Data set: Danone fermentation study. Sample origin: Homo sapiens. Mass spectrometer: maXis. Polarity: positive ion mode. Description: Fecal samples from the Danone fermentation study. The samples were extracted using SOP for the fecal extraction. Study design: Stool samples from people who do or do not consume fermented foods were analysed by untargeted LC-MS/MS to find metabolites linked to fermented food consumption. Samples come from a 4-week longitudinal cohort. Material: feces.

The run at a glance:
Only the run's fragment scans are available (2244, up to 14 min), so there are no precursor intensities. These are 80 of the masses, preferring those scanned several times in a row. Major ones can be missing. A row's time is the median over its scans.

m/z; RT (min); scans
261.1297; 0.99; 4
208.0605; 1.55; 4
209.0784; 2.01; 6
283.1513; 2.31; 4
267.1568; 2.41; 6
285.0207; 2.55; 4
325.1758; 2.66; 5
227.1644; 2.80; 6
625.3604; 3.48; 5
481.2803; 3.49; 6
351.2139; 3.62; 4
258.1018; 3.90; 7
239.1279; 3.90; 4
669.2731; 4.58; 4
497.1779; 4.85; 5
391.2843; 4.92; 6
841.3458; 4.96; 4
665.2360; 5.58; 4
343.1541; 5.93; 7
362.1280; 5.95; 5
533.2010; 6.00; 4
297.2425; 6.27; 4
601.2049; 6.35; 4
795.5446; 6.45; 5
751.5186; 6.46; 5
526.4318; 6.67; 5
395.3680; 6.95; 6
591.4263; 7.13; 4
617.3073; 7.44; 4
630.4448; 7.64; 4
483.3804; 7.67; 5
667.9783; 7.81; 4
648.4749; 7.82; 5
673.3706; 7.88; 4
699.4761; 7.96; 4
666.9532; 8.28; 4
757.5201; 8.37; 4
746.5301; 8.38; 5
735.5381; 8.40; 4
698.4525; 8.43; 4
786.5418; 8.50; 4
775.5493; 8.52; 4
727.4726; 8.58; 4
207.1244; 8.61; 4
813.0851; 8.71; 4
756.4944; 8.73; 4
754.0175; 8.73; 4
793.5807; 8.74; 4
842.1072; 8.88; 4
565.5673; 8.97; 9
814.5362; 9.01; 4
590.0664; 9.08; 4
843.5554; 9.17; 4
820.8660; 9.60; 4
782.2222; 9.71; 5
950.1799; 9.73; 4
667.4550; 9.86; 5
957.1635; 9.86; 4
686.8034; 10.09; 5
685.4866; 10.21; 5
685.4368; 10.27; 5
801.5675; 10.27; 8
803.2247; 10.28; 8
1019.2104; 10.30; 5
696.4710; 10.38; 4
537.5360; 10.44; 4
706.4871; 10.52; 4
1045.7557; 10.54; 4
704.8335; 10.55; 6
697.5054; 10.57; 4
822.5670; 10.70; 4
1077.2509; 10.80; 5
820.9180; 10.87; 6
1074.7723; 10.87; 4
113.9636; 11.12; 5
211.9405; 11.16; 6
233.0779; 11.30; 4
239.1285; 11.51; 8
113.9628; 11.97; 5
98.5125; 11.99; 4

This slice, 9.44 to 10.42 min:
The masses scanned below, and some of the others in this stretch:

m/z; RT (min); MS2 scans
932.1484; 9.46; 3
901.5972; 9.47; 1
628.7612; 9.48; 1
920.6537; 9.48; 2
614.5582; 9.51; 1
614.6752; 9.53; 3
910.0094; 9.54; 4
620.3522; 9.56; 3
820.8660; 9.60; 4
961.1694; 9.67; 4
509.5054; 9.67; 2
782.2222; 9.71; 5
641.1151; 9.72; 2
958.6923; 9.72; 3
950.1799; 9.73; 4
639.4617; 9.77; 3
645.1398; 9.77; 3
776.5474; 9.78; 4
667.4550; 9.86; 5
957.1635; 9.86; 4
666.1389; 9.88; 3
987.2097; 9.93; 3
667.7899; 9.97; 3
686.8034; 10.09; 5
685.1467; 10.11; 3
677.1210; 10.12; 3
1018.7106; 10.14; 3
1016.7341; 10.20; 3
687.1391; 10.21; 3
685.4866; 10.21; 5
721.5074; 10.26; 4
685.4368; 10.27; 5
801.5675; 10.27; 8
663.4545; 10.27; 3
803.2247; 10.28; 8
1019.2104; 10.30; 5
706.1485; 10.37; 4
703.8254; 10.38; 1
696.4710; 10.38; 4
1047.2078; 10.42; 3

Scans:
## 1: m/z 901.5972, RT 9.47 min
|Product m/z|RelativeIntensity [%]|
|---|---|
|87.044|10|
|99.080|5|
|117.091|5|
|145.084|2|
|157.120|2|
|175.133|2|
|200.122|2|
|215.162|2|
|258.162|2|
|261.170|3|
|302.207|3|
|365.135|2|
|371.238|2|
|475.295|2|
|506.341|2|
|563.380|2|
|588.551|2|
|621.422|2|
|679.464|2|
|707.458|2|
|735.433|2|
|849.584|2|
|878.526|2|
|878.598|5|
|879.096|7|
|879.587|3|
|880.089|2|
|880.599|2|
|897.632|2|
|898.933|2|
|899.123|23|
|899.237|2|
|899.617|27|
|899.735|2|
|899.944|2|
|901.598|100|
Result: Small ions: 117.091 C6H13O2+, 99.080 C6H11O+, 87.044 C4H7O2+. No confident formula. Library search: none.

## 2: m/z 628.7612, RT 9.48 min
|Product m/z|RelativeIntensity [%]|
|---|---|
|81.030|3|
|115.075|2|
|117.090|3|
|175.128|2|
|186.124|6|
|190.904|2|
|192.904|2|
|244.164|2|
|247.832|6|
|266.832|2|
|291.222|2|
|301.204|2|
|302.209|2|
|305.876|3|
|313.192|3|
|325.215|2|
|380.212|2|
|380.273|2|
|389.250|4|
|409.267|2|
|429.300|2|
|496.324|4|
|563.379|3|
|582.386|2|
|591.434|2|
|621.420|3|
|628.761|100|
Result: Likely inorganic or metal-containing ion. A better scan would help confirm this.

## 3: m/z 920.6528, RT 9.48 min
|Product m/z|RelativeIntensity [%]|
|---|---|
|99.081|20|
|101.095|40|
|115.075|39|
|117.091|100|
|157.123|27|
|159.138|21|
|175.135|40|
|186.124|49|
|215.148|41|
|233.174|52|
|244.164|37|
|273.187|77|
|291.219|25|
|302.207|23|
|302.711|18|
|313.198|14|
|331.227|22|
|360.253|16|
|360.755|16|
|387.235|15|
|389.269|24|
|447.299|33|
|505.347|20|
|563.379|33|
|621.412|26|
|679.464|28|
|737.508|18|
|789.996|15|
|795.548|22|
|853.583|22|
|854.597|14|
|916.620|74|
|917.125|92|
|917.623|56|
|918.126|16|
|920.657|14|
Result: Small ions: 159.138 C9H19O2+, 157.123 C9H17O2+, 117.091 C6H13O2+, 115.075 C6H11O2+, 99.081 C6H11O+. No confident formula. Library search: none.

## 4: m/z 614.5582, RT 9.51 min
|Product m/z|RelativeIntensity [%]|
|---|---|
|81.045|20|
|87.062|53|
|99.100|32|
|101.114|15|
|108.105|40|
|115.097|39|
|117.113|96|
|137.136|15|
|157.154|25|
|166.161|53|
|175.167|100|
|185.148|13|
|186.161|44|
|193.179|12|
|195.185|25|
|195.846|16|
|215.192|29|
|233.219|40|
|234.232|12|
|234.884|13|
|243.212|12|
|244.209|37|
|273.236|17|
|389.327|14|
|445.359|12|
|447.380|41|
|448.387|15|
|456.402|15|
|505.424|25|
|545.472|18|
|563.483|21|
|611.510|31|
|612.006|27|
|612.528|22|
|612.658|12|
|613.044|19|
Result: Small ions: 117.113 C4H13N4+, 115.097 C4H11N4+, 81.045 C4H5N2+. No confident formula. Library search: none.

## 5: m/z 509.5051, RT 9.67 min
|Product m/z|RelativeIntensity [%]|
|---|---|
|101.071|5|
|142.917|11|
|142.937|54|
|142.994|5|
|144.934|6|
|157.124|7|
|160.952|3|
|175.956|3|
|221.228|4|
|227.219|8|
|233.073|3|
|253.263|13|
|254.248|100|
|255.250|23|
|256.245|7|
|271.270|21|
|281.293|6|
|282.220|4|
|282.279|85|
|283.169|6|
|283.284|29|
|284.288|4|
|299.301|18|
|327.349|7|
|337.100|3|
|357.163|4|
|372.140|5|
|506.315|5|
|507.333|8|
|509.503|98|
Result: Tentatively N-[2-(tetradecanoylamino)ethyl]hexadecanamide, CCCCCCCCCCCCCCCC(=O)NCCNC(=O)CCCCCCCCCCCCC or a related isomer (C32H64N2O2, [M+H]+). A better scan would help confirm this.
Assigned peaks:
- 101.071 = C4H9N2O+
- 253.263 = C16H33N2+
- 254.248 = C16H32NO+
- 282.279 = C18H36NO+
- 509.503 = precursor

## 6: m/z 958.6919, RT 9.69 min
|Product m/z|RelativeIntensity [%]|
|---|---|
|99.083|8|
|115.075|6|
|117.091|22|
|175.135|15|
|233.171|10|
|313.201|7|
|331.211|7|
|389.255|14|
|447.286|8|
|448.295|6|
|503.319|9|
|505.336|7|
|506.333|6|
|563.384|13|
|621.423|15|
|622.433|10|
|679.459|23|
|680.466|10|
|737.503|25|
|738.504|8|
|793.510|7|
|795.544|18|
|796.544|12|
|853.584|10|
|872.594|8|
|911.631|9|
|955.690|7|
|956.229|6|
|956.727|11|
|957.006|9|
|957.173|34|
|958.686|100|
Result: Small ions: 117.091 C6H13O2+, 115.075 C6H11O2+. No confident formula. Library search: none.

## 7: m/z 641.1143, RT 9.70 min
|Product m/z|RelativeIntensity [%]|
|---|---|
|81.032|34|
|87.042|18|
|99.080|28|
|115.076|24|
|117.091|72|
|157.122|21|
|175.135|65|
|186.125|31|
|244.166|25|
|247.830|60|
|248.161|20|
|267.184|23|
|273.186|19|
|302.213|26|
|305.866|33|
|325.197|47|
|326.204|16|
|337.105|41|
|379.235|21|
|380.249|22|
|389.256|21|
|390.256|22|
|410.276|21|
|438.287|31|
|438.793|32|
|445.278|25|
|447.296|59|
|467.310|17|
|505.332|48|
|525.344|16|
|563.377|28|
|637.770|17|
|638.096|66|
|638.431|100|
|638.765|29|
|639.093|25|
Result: Best ion formula, uncertain: C30H25O16+. A better scan would help confirm this. Much of the strong signal is not assigned to this ion.

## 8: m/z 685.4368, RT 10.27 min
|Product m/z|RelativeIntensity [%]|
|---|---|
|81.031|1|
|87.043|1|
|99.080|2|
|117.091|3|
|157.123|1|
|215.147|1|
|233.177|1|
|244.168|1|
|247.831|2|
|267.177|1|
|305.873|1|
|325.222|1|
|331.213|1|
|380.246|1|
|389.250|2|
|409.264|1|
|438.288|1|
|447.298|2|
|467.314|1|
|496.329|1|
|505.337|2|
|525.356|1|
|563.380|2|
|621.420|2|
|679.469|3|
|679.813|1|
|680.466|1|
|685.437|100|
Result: Best ion formula, uncertain: C42H63NaO4P+. This ion alone may not settle the call.

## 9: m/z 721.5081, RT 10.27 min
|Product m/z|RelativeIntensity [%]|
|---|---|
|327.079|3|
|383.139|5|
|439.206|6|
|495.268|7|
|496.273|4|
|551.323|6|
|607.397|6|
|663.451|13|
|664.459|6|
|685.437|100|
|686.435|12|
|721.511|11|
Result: Best ion formula, uncertain: C44H70N2O4P+. This ion alone may not settle the call. Much of the strong signal is not assigned to this ion.

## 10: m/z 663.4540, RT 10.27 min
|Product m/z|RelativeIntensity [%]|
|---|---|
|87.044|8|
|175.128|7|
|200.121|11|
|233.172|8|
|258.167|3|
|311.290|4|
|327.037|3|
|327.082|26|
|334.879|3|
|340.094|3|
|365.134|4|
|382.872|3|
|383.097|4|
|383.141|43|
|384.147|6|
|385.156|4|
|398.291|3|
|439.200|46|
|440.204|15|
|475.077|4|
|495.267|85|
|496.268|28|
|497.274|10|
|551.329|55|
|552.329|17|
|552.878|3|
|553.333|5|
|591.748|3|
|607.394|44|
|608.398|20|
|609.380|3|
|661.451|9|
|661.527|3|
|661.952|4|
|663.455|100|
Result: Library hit: Tris(2,4-di-tert-butylphenyl)phosphate; C42H63O4P; [M+H]+; CC(C)(C)c1ccc(OP(=O)(Oc2ccc(C(C)(C)C)cc2C(C)(C)C)Oc2ccc(C(C)(C)C)cc2C(C)(C)C)c(C(C)(C)C)c1.
Assigned peaks:
- 383.141 = C22H24O4P+
- 495.267 = C30H40O4P+
- 551.329 = C34H48O4P+

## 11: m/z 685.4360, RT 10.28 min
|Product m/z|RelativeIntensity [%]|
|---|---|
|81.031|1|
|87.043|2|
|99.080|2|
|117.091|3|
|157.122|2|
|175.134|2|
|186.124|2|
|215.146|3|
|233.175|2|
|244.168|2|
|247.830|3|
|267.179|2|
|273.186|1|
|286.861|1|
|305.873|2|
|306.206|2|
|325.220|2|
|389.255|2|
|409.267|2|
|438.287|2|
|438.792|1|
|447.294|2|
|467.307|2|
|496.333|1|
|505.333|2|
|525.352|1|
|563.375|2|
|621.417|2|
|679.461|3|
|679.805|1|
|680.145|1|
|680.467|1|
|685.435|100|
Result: Comes out with scan 10, and together they fit one molecule, C42H63O4P, as [M+H]+ there and [M+Na]+ here. So this ion is probably C42H63NaO4P+.

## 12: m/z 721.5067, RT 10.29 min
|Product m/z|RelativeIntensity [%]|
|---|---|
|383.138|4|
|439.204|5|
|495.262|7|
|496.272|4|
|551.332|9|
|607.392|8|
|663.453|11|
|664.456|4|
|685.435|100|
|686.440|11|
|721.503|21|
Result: Best ion formula, uncertain: C44H70N2O4P+. This ion alone may not settle the call. Much of the strong signal is not assigned to this ion.

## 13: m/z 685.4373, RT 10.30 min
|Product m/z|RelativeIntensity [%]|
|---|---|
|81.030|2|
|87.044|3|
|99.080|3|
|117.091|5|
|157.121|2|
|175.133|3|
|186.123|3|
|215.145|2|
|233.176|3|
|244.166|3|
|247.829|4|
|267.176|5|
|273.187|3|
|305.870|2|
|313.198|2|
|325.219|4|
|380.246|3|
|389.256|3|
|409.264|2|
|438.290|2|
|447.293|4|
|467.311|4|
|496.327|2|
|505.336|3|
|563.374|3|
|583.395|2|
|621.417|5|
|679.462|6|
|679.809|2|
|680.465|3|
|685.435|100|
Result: Comes out with scan 10, and together they fit one molecule, C42H63O4P, as [M+H]+ there and [M+Na]+ here. The ion is then C42H63NaO4P+.

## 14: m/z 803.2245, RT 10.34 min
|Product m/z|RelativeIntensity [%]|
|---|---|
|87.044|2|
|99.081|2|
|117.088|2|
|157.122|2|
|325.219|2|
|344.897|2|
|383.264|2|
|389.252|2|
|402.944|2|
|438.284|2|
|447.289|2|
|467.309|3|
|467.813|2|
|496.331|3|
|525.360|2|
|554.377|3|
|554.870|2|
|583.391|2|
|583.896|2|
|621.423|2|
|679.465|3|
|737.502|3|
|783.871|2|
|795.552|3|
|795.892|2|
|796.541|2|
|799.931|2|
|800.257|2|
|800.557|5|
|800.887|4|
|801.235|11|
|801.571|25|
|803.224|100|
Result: Small ions: 157.122 C9H17O2+, 87.044 C4H7O2+. No confident formula. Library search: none.

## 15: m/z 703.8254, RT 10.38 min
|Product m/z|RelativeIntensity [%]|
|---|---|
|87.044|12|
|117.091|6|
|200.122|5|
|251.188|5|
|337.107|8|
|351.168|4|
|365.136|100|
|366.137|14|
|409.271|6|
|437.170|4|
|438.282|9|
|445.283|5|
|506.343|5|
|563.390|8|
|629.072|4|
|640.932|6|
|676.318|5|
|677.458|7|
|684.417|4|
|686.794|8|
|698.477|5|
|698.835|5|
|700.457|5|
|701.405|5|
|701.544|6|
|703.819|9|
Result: Small ions: 117.091 C6H13O2+, 87.044 C4H7O2+. No confident formula. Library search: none.

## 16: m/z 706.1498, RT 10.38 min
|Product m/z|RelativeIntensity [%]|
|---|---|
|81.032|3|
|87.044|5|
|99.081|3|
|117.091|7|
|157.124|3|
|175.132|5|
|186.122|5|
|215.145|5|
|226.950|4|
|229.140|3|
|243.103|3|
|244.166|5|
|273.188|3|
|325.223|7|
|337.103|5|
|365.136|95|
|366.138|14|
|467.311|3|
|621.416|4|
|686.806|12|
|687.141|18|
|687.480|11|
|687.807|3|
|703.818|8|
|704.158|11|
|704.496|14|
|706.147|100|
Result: Small ions: 117.091 C6H13O2+, 87.044 C4H7O2+. No confident formula. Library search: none.

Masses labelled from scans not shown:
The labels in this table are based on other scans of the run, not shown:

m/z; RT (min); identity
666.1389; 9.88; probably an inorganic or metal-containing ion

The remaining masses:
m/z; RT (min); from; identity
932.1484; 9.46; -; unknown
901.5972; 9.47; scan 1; unknown
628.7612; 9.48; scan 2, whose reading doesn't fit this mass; unknown
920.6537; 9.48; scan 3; unknown
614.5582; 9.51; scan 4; unknown
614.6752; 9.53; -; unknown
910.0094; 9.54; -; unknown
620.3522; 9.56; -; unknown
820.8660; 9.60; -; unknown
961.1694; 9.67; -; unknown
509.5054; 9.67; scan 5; tentatively N-[2-(tetradecanoylamino)ethyl]hexadecanamide or an isomer, C32H64N2O2 [M+H]+, usually a lab contaminant
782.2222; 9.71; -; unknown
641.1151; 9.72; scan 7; tentatively C30H25O16+ (the spectrum may be mixed)
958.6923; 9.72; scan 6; unknown
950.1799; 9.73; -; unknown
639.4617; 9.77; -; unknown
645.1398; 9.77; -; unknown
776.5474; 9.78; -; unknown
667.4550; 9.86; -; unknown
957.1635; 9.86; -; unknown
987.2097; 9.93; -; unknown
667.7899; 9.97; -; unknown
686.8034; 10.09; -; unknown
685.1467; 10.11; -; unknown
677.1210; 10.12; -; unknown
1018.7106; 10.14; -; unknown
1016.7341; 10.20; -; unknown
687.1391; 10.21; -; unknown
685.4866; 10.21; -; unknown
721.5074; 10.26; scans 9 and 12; tentatively C44H70N2O4P+ (the spectrum may be mixed)
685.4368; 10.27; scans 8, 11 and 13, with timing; probably [M+Na]+ of the molecule that gives 663.4545 (putatively Tris(2,4-di-tert-butylphenyl)phosphate), usually a lab contaminant
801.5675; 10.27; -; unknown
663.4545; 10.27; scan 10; putatively Tris(2,4-di-tert-butylphenyl)phosphate, C42H63O4P [M+H]+, usually a lab contaminant
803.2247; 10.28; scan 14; unknown
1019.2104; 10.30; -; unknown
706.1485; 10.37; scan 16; unknown
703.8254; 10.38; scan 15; unknown
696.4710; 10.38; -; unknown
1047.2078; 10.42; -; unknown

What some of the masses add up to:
- At 10.27 min, 2 masses probably come from one molecule, putatively Tris(2,4-di-tert-butylphenyl)phosphate (C42H63O4P), usually a lab contaminant: 663.4545 [M+H]+ and 685.4368 [M+Na]+.